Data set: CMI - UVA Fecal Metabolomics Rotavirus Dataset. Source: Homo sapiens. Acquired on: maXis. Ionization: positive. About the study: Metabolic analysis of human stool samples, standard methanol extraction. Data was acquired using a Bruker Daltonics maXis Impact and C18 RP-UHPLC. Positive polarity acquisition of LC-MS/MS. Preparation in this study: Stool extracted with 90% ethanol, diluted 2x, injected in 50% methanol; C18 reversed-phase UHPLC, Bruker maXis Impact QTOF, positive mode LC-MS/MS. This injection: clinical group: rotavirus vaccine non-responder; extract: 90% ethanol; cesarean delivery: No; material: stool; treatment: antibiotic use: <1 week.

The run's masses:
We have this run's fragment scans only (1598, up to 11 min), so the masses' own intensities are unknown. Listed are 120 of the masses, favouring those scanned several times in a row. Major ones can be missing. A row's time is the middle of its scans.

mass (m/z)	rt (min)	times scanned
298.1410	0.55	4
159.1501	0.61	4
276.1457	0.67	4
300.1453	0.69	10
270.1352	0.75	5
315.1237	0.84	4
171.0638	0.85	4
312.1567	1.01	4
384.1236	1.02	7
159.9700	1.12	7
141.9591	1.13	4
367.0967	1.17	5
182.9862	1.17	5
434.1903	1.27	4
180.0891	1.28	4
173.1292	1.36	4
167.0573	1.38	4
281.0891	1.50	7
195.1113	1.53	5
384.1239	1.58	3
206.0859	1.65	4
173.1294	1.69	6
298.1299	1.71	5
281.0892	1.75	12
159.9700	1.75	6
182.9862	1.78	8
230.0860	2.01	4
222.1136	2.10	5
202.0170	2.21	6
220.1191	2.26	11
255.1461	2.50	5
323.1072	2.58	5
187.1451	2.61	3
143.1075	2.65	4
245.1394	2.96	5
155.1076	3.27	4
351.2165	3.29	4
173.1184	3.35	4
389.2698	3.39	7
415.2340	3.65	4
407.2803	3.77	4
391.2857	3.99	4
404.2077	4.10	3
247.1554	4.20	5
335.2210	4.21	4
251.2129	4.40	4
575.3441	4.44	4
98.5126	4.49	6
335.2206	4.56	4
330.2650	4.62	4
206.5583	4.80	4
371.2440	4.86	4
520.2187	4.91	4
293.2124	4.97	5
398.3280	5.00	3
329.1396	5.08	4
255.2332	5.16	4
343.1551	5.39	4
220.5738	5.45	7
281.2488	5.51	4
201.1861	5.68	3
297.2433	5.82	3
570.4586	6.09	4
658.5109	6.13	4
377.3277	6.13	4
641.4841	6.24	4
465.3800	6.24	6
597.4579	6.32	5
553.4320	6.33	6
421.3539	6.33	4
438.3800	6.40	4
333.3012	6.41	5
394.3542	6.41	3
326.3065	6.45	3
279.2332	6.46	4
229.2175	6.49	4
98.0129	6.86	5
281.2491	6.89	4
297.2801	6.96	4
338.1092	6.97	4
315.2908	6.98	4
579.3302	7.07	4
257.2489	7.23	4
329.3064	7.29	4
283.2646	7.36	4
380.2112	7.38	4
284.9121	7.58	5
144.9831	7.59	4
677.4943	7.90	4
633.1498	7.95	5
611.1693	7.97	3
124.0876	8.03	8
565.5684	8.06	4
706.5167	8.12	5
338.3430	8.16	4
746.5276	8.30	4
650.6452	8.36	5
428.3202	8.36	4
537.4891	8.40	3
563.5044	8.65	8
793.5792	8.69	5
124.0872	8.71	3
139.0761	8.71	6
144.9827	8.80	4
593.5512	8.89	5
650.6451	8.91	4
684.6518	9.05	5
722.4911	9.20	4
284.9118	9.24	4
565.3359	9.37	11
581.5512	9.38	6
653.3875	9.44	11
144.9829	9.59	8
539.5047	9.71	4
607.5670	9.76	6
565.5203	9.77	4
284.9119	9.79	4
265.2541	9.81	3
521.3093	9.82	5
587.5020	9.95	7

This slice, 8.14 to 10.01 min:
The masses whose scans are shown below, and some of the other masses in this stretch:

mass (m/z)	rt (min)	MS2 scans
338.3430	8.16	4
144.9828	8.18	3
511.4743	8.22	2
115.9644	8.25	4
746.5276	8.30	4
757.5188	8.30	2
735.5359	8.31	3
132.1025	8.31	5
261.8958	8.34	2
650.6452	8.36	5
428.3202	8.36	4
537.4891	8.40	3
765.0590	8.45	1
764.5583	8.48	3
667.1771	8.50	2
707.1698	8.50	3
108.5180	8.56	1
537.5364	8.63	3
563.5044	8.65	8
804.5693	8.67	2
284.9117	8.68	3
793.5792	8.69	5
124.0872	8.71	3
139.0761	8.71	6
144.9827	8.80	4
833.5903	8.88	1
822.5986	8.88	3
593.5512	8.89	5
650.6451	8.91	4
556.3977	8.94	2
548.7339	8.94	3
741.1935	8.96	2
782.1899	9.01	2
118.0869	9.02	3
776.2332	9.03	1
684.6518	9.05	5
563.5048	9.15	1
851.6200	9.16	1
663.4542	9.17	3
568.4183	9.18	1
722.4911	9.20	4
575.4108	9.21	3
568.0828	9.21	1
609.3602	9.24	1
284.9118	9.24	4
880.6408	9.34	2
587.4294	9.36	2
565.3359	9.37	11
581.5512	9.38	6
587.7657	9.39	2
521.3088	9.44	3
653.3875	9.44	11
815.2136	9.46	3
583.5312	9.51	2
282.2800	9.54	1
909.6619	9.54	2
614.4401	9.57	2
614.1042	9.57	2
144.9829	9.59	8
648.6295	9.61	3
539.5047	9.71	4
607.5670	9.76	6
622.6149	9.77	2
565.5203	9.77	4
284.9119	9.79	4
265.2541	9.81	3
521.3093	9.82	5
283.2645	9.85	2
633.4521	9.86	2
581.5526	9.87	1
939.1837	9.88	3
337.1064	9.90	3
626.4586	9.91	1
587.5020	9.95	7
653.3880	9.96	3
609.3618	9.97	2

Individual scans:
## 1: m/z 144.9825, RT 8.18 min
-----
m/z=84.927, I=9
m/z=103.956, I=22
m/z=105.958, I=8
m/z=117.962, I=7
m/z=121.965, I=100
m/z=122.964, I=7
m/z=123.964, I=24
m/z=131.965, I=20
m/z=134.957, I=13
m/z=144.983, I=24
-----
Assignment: Reads as inorganic or metal-containing ion.

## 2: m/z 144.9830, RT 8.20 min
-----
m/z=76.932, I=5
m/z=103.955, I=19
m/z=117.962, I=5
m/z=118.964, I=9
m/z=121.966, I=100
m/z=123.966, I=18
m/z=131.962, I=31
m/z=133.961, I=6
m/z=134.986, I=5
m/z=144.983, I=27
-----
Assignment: Reads as inorganic or metal-containing ion.

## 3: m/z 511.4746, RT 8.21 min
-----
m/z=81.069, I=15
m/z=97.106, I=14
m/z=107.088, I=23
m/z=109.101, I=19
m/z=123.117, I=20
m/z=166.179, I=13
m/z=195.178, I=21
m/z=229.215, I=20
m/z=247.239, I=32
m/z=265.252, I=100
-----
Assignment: Tentative composition C32H63O4+.

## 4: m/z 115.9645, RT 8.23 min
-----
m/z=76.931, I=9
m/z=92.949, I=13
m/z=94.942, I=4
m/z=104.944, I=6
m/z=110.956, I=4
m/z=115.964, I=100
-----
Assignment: Reads as inorganic or metal-containing ion.

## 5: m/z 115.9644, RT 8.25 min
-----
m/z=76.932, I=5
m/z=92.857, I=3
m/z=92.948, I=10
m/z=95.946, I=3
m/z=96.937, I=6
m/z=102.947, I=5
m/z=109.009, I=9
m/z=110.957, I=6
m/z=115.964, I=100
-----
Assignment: Reads as inorganic or metal-containing ion.

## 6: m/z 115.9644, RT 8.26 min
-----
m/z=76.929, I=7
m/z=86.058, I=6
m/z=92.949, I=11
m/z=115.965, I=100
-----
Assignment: Reads as inorganic or metal-containing ion. A better scan would help confirm this.

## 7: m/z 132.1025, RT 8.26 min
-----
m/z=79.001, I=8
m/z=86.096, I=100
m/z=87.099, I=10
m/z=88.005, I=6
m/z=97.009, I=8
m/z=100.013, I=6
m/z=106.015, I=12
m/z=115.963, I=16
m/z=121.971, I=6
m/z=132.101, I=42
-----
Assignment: [M+H]+ of C6H13NO2; a weak lead is Leucine, CC(C)CC(N)C(=O)O or something close to it. Class: Carboxylic acids and derivatives. A better scan would help confirm this.
Peak formulas, by exact mass:
- 132.101: C6H14NO2+ (precursor)
- 86.096: C5H12N+ (loss of CH2O2)

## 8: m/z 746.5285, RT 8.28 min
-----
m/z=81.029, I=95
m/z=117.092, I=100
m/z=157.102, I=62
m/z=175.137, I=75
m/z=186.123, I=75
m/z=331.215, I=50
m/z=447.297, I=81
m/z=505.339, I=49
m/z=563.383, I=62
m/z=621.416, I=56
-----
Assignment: Fragments with one fitting formula: 157.102 C12H13+, 117.092 C6H13O2+.

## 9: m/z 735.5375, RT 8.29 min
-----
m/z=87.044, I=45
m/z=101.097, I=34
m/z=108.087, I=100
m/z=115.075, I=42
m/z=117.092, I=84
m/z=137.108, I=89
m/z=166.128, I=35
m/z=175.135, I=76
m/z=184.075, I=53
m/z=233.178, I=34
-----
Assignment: Fragments with one fitting formula: 137.108 C8H13N2+, 117.092 C6H13O2+, 101.097 C6H13O+, 87.044 C4H7O2+.

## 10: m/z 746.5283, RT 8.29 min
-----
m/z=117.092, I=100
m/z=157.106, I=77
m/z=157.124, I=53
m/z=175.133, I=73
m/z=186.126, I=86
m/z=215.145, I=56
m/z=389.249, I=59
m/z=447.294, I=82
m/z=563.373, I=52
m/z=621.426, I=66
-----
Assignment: Fragments with one fitting formula: 157.124 C9H17O2+.

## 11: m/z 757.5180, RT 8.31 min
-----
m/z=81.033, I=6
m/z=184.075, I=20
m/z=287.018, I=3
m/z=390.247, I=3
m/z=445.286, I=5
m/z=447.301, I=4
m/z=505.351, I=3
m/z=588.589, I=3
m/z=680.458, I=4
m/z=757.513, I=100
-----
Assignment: No confident match or formula.

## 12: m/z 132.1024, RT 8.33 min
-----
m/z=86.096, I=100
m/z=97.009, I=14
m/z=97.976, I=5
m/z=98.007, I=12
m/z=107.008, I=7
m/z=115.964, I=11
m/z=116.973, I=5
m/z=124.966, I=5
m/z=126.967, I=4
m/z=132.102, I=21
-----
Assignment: [M+H]+ of C6H13NO2; a weak lead is Leucine, CC(C)CC(N)C(=O)O or something close to it. Class: Carboxylic acids and derivatives.
Peak formulas, by exact mass:
- 132.102: C6H14NO2+ (precursor)
- 86.096: C5H12N+ (loss of CH2O2)

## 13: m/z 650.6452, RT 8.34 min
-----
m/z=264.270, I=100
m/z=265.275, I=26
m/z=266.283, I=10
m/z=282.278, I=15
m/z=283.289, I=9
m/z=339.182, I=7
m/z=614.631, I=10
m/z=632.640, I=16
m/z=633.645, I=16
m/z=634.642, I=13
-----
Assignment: Ion C42H84NO3+, likely [M+H]+ of C42H83NO3; structure open. Class: Sphingolipids.
Peak formulas, by exact mass:
- 264.270: C18H34N+

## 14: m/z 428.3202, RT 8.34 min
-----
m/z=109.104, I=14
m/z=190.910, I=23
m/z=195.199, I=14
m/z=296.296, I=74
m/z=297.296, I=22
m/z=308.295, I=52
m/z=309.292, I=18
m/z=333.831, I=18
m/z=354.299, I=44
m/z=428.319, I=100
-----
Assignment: Not annotated.

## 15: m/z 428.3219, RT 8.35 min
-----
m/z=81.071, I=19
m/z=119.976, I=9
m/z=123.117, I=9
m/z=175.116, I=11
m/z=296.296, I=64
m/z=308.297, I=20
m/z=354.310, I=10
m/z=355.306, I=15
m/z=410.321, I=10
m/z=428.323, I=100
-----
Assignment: Fragments with one fitting formula: 123.117 C9H15+.

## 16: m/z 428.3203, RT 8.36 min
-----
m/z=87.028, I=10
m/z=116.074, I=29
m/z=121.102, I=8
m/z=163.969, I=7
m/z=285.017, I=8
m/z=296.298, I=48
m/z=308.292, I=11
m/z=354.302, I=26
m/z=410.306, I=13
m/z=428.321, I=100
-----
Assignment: Fragments with one fitting formula: 121.102 C9H13+.

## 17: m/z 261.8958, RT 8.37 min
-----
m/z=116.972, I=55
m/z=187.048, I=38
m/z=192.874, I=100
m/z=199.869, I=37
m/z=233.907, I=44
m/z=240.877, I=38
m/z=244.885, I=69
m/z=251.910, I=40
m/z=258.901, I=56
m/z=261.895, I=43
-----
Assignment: Reads as inorganic or metal-containing ion.

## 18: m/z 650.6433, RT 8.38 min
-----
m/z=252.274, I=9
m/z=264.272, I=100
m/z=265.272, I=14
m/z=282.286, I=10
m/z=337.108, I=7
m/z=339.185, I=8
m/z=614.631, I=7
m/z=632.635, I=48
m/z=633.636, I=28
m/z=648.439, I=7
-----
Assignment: The ion is C42H84NO3+. A better scan would help confirm this. Some main peaks are unassigned, so the spectrum may be mixed.

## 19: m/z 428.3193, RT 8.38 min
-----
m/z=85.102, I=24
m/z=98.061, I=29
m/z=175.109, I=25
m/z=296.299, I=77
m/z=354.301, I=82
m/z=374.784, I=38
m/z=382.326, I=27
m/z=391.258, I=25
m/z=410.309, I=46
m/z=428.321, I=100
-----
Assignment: Mass differences fit H2O to 410.309. Fragments with one fitting formula: 85.102 C6H13+.

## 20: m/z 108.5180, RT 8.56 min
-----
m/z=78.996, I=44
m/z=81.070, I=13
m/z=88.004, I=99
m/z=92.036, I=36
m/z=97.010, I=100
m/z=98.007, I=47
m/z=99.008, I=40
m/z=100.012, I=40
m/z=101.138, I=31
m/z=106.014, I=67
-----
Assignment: Not annotated.

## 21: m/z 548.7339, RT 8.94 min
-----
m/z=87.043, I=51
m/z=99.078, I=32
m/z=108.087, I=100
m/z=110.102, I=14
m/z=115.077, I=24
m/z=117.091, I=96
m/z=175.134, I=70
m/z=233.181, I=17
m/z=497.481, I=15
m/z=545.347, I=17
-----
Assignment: Not annotated.

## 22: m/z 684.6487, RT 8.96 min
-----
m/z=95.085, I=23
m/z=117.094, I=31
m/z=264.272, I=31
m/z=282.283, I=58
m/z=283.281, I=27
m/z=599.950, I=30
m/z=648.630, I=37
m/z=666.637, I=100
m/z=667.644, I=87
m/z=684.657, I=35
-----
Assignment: Tentative composition C42H86NO5+. A better scan would help confirm this. Some main peaks are unassigned, so the spectrum may be mixed.

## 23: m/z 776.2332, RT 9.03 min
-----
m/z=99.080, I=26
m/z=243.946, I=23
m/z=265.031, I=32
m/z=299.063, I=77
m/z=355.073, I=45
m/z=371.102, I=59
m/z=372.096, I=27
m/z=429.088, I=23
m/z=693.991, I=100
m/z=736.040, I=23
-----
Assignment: Reads as siloxane background ion. A better scan would help confirm this.

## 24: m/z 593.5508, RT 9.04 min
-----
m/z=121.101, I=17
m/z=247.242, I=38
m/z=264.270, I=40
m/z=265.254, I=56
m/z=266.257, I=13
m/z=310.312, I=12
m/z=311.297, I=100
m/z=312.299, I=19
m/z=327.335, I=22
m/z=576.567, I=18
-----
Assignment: The ion is C38H73O4+. Class: Fatty Acyls. A better scan would help confirm this.
Peak formulas, by exact mass:
- 311.297: C20H39O2+
- 265.254: C18H33O+
- 247.242: C18H31+
- 121.101: C9H13+

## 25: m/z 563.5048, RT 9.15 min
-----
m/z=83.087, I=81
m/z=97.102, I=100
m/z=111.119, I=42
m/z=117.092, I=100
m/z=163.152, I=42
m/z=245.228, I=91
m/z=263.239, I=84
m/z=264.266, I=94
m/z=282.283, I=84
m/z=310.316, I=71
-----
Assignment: Tentative composition C36H67O4+. Some main peaks are unassigned, so the spectrum may be mixed.

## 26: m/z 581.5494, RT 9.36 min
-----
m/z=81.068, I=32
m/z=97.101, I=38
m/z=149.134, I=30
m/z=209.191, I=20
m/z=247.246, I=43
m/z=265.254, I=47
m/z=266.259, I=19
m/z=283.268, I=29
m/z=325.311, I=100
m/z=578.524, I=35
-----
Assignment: Tentative composition C37H73O4+. A better scan would help confirm this.

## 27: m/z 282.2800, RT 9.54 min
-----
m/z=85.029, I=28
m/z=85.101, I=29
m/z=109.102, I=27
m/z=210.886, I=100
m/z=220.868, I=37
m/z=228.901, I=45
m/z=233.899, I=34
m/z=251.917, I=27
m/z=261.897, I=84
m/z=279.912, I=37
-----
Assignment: Tentative composition C18H36NO+. Some main peaks are unassigned, so the spectrum may be mixed.

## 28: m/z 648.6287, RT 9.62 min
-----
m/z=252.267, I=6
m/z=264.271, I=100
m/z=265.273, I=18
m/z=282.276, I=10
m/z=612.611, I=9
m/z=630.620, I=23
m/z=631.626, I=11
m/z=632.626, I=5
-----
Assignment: A weak lead: Cer 42:2;O2, C42H81NO3, [M+H]+.
Peak formulas, by exact mass:
- 630.620: C42H80NO2+ (loss of H2O)
- 612.611: C42H78NO+ (loss of 2 H2O)
- 264.271: C18H34N+

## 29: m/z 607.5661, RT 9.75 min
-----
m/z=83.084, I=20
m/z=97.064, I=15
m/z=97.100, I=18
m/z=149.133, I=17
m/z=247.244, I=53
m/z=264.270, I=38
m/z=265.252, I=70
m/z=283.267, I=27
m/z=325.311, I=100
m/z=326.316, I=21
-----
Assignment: The ion is C39H75O4+. A better scan would help confirm this.

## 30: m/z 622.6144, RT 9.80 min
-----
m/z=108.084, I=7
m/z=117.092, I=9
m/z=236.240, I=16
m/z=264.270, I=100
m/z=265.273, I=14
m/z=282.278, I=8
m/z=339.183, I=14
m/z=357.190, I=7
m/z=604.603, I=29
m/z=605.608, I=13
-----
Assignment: Ion C40H80NO3+, likely [M+H]+ of C40H79NO3; structure open. Class: Sphingolipids.
Peak formulas, by exact mass:
- 604.603: C40H78NO2+ (loss of H2O)
- 264.270: C18H34N+
- 117.092: C6H13O2+

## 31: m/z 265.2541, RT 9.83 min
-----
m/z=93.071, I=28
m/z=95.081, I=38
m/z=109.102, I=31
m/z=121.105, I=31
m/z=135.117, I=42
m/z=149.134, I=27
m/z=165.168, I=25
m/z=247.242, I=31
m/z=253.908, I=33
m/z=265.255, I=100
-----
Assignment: The ion is C18H33O+. May be an in-source fragment. Some main peaks are unassigned, so the spectrum may be mixed.

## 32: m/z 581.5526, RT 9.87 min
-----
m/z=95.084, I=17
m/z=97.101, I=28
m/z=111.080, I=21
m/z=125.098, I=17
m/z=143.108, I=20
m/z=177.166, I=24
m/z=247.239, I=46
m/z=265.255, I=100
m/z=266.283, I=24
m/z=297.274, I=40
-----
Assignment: Tentative composition C37H73O4+. Some main peaks are unassigned, so the spectrum may be mixed.

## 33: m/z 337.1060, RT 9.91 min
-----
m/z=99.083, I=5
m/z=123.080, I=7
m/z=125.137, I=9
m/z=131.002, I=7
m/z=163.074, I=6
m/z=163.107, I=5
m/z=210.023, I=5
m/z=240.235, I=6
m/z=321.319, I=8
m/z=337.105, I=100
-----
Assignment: Tentative composition C18H18NaO5+.

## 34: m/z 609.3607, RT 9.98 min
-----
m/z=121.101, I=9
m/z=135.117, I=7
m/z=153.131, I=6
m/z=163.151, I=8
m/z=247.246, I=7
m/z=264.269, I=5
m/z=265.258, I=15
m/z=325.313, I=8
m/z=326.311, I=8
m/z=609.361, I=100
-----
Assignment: Fragments with one fitting formula: 135.117 C10H15+, 121.101 C9H13+.

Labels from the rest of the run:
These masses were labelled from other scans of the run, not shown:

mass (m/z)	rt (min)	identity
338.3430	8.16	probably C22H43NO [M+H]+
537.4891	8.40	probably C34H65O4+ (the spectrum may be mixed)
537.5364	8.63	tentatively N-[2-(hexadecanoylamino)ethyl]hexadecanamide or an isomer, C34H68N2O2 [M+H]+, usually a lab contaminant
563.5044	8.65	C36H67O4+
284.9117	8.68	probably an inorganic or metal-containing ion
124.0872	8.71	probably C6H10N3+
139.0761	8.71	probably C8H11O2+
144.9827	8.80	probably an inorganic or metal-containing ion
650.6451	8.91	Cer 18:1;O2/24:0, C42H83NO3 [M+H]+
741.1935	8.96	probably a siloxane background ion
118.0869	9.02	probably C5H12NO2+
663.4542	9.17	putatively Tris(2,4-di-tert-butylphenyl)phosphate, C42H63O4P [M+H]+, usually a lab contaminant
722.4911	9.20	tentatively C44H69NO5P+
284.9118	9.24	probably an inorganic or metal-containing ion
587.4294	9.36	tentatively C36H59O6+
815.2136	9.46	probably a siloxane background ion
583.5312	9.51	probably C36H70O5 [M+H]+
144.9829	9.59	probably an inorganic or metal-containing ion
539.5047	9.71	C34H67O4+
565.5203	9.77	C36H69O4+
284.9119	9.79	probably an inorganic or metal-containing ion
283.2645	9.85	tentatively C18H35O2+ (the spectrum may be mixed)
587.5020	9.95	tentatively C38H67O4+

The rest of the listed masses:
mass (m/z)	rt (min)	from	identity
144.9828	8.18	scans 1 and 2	probably an inorganic or metal-containing ion
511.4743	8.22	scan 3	tentatively C32H63O4+
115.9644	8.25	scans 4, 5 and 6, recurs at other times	probably an inorganic or metal-containing ion (perhaps background, or a peak's tail)
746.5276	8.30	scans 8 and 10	no label
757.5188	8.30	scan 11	no label
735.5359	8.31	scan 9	no label
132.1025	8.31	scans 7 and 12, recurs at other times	tentatively Leucine or an isomer, C6H13NO2 [M+H]+ (perhaps background, or a peak's tail)
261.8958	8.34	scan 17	probably an inorganic or metal-containing ion
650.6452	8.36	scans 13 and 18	probably C42H83NO3 [M+H]+
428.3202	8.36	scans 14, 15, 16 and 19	no label
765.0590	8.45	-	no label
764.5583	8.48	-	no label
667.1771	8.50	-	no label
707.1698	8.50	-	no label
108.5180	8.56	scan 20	no label
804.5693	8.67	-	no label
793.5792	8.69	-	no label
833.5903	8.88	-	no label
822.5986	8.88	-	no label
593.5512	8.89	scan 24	probably C38H73O4+
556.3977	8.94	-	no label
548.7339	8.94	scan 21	no label
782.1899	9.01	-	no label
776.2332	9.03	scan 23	probably a siloxane background ion
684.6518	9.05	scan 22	tentatively C42H86NO5+ (the spectrum may be mixed)
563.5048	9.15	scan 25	tentatively C36H67O4+ (the spectrum may be mixed)
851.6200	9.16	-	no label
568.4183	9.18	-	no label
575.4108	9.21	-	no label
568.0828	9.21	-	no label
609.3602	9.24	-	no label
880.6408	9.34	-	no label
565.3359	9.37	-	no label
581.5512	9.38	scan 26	tentatively C37H73O4+
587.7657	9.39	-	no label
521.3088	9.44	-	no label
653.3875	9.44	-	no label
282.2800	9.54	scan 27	tentatively C18H36NO+ (the spectrum may be mixed)
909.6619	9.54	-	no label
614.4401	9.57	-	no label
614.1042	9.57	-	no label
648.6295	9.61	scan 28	tentatively Cer 42:2;O2, C42H81NO3 [M+H]+
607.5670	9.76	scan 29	probably C39H75O4+
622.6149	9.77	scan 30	probably C40H79NO3 [M+H]+
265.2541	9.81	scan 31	probably C18H33O+ (the spectrum may be mixed)
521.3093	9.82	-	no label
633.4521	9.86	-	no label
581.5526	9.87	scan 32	tentatively C37H73O4+ (the spectrum may be mixed)
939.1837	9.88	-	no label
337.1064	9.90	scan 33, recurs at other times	tentatively C18H18NaO5+ (perhaps background, or a peak's tail)
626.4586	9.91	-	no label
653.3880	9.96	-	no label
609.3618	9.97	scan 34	no label